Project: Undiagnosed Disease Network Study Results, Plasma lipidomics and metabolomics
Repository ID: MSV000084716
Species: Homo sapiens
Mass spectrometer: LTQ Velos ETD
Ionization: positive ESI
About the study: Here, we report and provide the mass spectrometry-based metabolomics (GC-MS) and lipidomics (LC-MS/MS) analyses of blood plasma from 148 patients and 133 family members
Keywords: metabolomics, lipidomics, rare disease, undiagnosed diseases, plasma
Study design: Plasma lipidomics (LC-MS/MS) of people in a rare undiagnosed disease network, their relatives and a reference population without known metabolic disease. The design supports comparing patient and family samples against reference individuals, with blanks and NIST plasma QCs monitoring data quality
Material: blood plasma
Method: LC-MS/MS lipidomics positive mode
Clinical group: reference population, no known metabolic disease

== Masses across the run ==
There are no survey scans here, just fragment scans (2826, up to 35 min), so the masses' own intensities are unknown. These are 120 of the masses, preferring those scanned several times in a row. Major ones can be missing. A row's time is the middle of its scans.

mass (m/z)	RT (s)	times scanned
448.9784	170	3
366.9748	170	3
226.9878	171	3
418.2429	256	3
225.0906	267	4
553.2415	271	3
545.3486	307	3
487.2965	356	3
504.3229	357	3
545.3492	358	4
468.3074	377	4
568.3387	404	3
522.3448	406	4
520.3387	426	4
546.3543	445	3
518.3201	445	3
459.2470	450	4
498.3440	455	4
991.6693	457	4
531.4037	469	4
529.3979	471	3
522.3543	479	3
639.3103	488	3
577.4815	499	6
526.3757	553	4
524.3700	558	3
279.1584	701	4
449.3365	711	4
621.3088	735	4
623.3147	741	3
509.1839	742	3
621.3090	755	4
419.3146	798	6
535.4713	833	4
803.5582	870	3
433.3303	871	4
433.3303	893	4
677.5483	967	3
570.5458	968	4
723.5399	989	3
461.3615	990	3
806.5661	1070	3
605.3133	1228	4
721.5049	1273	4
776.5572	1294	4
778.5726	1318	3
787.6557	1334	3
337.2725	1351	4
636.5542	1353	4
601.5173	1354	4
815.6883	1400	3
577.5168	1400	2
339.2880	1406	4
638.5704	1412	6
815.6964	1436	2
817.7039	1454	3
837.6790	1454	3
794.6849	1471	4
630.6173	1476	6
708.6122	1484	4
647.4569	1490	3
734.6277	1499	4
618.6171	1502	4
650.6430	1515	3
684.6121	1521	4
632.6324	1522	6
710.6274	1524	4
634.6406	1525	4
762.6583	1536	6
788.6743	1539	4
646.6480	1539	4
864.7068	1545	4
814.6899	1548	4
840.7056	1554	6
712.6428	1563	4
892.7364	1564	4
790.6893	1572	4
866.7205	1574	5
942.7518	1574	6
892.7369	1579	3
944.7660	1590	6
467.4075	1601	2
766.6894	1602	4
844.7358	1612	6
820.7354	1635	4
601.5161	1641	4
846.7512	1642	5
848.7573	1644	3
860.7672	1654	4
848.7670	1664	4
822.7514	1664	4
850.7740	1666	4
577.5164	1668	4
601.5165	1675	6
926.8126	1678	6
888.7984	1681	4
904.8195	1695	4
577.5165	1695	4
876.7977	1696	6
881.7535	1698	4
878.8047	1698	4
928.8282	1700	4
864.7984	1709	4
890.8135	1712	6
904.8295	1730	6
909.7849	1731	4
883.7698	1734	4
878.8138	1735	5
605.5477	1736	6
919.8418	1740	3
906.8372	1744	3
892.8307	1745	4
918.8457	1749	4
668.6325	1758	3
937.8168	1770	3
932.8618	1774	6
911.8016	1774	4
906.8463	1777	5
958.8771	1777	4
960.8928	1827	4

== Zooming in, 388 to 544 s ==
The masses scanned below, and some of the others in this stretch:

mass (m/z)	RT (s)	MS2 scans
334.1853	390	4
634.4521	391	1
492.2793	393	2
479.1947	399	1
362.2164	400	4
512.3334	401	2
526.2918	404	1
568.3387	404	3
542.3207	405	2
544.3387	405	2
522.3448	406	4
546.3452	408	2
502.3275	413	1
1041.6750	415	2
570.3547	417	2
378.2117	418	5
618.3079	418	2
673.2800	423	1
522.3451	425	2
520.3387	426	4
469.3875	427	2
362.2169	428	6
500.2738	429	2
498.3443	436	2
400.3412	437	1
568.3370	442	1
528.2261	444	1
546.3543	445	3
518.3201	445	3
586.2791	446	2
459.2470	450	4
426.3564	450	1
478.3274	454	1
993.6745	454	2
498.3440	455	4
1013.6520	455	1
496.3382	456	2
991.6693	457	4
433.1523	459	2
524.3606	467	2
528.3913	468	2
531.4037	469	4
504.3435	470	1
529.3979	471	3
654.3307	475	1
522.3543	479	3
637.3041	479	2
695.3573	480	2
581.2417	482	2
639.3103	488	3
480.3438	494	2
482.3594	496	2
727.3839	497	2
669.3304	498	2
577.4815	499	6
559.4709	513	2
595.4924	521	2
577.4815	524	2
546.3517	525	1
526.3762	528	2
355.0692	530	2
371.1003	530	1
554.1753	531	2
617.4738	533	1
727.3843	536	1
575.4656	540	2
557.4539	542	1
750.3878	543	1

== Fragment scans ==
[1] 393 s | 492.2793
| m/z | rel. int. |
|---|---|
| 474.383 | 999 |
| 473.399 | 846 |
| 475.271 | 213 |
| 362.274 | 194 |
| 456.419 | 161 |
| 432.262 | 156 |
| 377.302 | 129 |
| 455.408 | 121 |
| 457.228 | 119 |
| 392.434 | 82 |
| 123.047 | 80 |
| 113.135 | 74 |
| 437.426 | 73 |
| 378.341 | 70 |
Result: Ion formula C23H42NO10+; adduct and structure open. This scan alone may not settle the call. Much of the strong signal is not assigned to this ion.

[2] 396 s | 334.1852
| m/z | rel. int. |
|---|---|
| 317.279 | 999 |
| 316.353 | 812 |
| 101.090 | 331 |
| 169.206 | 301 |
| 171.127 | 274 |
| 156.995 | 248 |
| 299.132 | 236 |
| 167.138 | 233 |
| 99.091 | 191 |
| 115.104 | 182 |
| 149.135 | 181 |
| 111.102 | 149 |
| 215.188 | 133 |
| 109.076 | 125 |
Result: Low-mass fragments fit 109.076 C6H9N2+, 99.091 C5H11N2+.

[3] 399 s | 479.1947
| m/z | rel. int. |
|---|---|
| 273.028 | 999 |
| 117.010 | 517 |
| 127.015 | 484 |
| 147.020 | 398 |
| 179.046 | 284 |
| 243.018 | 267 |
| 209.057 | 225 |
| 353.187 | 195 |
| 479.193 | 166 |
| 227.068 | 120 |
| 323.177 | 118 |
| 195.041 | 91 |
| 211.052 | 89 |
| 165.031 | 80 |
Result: Ion C21H37O8P2+, likely [M+H]+ of C21H36O8P2; structure open.
Ranked candidates for C21H36O8P2 [M+H]+: COP(=O)(OC)OCC1(CO)COP(Oc2ccc(C(C)(C)C)cc2C(C)(C)C)OC1 (in silico), p=0.13 | not listed, p=0.87

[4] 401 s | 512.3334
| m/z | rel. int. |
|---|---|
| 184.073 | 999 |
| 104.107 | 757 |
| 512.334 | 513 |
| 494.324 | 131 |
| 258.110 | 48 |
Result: Precursor loses H2O to 494.324. A weak lead: LPC 16:0;O, C24H50NO8P, [M+H]+.

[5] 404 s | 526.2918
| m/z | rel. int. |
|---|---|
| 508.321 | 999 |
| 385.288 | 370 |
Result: Ion formula C27H45NO7P+; adduct and structure open. This scan alone may not settle the call. Much of the strong signal is not assigned to this ion.

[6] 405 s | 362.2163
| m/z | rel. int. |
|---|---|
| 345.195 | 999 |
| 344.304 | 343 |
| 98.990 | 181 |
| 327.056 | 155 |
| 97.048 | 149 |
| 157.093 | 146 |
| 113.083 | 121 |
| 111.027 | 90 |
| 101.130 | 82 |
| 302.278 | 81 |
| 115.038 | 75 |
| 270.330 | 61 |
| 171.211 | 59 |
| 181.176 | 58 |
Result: Ion formula C17H32NO7+; adduct and structure open. This scan alone may not settle the call. Much of the strong signal is not assigned to this ion.

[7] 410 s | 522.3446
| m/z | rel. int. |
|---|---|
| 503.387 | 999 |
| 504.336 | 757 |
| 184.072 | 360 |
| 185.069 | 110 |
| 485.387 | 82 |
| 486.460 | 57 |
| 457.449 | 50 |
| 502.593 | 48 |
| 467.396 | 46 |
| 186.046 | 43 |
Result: Ion formula C26H51NO7P+; adduct and structure open. The selected precursor is its M+2 isotope peak.

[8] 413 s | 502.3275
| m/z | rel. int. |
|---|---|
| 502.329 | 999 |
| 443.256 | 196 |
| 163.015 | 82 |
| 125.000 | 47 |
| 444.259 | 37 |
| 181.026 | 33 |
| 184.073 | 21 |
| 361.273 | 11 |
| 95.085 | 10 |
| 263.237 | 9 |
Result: Precursor loses C3H9N to 443.256. Probably LPC O-18:4, C26H48NO6P, as [M+H]+.

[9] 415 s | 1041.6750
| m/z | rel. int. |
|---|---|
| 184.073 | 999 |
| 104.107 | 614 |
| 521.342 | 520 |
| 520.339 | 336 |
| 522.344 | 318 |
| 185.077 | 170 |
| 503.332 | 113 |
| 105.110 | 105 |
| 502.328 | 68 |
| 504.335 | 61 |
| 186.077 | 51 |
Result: Best ion formula, uncertain: C52H101N2O14P2+. The selected precursor is its M+2 isotope peak.

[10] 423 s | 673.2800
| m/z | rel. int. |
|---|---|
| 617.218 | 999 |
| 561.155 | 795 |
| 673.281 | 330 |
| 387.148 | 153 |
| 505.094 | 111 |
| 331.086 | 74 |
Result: Precursor loses C4H8 to 617.218. Tentative formulas, best first: C30H45N2O15+ 0.28; C33H46NaO13+ 0.19.

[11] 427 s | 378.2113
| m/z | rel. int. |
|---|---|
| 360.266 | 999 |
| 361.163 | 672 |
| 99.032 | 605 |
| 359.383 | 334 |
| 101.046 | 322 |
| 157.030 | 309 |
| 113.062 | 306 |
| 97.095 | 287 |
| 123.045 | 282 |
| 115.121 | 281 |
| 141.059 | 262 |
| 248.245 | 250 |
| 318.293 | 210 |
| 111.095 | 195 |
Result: Best ion formula, uncertain: C17H32NO8+. This scan alone may not settle the call. Much of the strong signal is not assigned to this ion.

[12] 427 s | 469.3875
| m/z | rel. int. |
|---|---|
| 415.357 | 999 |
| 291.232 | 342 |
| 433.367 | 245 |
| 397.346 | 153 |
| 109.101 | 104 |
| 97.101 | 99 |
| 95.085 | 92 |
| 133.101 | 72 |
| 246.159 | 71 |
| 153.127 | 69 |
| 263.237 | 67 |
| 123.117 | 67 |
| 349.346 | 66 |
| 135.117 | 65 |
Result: Precursor loses 2 H2O to 433.367, 3 H2O to 415.357. Ion C28H53O5+, likely [M+H]+ of C28H52O5; structure open.

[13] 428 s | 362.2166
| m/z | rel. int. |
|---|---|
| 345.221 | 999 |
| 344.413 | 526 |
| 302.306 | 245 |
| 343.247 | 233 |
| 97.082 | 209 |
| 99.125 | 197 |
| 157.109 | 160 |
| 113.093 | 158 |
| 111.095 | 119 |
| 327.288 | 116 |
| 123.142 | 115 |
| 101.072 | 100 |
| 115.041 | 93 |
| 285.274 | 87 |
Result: Ion formula C17H32NO7+; adduct and structure open. This scan alone may not settle the call. Much of the strong signal is not assigned to this ion.

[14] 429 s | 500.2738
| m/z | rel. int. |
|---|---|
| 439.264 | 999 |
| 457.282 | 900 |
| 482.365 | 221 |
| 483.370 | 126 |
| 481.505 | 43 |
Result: Ion formula C23H44NNaO7P+; adduct and structure open. This scan alone may not settle the call.

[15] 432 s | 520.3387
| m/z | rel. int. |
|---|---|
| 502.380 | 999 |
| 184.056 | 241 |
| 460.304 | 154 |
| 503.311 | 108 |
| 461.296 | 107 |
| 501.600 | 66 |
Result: Best ion formula, uncertain: C26H51NO7P+. This scan alone may not settle the call. Much of the strong signal is not assigned to this ion.

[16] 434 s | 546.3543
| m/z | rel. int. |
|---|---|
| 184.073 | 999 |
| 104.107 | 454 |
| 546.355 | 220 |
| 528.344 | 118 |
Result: Fragments are those of a lysophosphatidylcholine. Mass fits LPC 20:3, C28H52NO7P, as [M+H]+.

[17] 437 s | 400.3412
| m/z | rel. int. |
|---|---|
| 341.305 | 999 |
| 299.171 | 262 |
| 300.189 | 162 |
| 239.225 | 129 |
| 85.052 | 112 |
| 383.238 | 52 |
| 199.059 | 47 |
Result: Ion formula C23H46NO4+; adduct and structure open. This scan alone may not settle the call.

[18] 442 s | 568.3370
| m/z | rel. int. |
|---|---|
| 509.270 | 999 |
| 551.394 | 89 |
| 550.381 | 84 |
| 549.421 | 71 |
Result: Elutes with scan 16, and together they fit one molecule, C28H52NO7P, as [M+H]+ there and [M+Na]+ here. The ion is then C28H52NNaO7P+.

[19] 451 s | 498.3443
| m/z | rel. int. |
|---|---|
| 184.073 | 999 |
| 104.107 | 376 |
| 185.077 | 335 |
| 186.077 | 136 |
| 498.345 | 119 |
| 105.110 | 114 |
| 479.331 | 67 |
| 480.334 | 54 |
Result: Best ion formula, uncertain: C24H51NO7P+. The selected precursor is its M+2 isotope peak.

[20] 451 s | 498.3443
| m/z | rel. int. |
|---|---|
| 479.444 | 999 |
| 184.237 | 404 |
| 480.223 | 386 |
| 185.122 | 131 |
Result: Best ion formula, uncertain: C24H51NO7P+. The selected precursor is its M+2 isotope peak.

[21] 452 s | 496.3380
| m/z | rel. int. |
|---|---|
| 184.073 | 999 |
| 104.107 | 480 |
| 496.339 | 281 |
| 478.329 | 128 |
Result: Lipid: LPC 16:0 (C24H50NO7P, [M+H]+).

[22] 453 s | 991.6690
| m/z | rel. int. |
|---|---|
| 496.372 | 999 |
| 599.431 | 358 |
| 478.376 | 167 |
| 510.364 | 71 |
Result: Elutes with scan 21, and together they fit one molecule, C24H50NO7P, as [M+H]+ there and [2M+H]+ here. So this ion is probably C48H101N2O14P2+.

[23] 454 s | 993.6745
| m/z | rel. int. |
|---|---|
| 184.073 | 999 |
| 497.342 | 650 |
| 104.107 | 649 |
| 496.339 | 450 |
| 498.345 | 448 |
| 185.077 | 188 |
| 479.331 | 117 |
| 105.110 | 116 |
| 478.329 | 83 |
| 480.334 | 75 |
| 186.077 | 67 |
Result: Best ion formula, uncertain: C48H101N2O14P2+. The selected precursor is its M+2 isotope peak.

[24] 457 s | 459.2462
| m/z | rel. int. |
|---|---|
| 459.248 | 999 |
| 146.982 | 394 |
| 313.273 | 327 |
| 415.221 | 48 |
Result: Tentatively C=COP(=O)(O)OCC(O)COC(=O)CCCCCCCCCCCCCCC or a related isomer (C21H41O7P, [M+Na]+).
Ranked candidates for C21H41O7P [M+Na]+: C=COP(=O)(O)OCC(O)COC(=O)CCCCCCCCCCCCCCC, p=0.25 | CCCCCCCCCCCCCCCC(=O)OCC(O)COP1(=O)OCCO1 (in silico), p=0.10 | not listed, p=0.65

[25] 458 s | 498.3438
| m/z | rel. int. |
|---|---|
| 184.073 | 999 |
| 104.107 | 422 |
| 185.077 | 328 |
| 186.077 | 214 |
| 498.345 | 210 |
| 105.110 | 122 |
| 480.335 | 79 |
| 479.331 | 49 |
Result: Best ion formula, uncertain: C24H51NO7P+. The selected precursor is its M+2 isotope peak.

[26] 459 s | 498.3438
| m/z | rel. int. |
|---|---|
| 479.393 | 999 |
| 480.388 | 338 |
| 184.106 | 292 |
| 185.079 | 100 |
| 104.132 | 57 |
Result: Best ion formula, uncertain: C27H48NO7+. This scan alone may not settle the call. Much of the strong signal is not assigned to this ion.

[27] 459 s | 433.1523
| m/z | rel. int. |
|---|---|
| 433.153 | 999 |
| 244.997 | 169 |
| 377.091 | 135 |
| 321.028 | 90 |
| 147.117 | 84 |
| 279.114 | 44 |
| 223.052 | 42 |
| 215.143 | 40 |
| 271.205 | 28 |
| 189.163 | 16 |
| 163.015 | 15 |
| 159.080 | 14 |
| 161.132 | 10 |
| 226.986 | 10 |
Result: Precursor loses C4H8 to 377.091. Low-mass fragments fit 161.132 C12H17+, 147.117 C11H15+. Tentative formulas, best first: C24H27NaO4P+ 0.12.

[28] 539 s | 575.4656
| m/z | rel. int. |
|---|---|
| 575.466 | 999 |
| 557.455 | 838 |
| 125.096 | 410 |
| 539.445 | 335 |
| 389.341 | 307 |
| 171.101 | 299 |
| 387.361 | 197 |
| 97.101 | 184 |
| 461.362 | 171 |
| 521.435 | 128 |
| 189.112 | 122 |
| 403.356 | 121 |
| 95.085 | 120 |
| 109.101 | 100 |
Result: Ion formula C36H63O5+; adduct and structure open.

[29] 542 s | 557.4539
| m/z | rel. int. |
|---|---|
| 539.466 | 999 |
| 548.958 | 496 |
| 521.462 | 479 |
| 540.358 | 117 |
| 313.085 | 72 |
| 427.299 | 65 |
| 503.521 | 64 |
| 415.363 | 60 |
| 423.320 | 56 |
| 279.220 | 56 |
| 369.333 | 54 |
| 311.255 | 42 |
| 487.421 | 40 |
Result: Best ion formula, uncertain: C36H61O4+. Another ion of the same compound would help confirm this.

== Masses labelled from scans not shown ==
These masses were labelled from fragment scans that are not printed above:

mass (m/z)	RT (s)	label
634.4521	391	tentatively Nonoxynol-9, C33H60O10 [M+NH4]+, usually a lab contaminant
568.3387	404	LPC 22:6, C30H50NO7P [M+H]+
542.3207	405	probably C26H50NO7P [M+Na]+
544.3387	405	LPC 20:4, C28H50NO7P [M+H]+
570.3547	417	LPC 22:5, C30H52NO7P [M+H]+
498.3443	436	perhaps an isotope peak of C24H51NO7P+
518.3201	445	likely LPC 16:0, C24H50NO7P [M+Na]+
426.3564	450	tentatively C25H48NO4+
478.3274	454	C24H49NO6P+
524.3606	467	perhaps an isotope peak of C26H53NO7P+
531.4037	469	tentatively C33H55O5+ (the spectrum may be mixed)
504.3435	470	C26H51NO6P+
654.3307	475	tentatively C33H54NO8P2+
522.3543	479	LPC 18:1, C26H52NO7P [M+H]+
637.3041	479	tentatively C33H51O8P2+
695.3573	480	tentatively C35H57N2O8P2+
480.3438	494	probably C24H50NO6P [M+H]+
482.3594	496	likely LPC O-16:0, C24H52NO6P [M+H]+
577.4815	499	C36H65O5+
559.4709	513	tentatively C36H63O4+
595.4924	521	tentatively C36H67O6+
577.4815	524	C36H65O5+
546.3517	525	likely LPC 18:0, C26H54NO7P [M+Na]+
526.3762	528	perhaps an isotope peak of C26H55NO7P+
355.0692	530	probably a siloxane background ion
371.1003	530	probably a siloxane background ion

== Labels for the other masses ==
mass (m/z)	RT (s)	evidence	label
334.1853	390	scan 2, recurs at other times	not assigned (perhaps background, or a peak's tail)
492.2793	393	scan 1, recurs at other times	probably C23H42NO10+ (the spectrum may be mixed) (perhaps background, or a peak's tail)
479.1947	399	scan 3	probably C21H36O8P2 [M+H]+
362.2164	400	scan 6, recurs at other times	probably C17H32NO7+ (the spectrum may be mixed) (perhaps background, or a peak's tail)
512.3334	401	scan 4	tentatively LPC 16:0;O, C24H50NO8P [M+H]+
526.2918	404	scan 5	probably C27H45NO7P+ (the spectrum may be mixed)
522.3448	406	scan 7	perhaps an isotope peak of C26H51NO7P+
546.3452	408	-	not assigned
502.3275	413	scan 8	likely LPC O-18:4, C26H48NO6P [M+H]+
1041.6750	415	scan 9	perhaps an isotope peak of C52H101N2O14P2+
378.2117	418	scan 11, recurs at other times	tentatively C17H32NO8+ (the spectrum may be mixed) (perhaps background, or a peak's tail)
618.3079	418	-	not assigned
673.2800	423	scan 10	not assigned
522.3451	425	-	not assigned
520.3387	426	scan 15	tentatively C26H51NO7P+ (the spectrum may be mixed)
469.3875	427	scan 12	probably C28H52O5 [M+H]+
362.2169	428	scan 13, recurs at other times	probably C17H32NO7+ (the spectrum may be mixed) (perhaps background, or a peak's tail)
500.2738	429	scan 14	probably C23H44NNaO7P+
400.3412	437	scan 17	probably C23H46NO4+
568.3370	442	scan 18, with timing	probably [M+Na]+ of the molecule that gives 546.3543 (LPC 20:3)
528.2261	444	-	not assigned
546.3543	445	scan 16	LPC 20:3, C28H52NO7P [M+H]+
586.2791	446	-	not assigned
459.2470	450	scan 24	tentatively C=COP(=O)(O)OCC(O)COC(=O)CCCCCCCCCCCCCCC or an isomer, C21H41O7P [M+Na]+
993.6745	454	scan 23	perhaps an isotope peak of C48H101N2O14P2+
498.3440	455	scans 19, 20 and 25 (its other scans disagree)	perhaps an isotope peak of C24H51NO7P+
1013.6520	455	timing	probably [2M+Na]+ of the molecule that gives 496.3382 (LPC 16:0)
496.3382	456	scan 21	LPC 16:0, C24H50NO7P [M+H]+
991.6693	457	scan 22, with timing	probably [2M+H]+ of the molecule that gives 496.3382 (LPC 16:0)
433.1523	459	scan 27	not assigned
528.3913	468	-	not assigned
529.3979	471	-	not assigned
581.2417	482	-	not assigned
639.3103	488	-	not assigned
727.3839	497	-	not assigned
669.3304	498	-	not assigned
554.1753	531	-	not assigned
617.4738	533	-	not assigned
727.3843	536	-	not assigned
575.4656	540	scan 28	C36H63O5+
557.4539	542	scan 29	tentatively C36H61O4+
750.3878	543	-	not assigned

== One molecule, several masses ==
- At 445 s, 2 masses probably come from one molecule, LPC 20:3 (C28H52NO7P): 546.3543 [M+H]+ and 568.3370 [M+Na]+.
- At 456 s, 3 masses probably come from one molecule, LPC 16:0 (C24H50NO7P): 496.3382 [M+H]+, 991.6693 [2M+H]+ and 1013.6520 [2M+Na]+.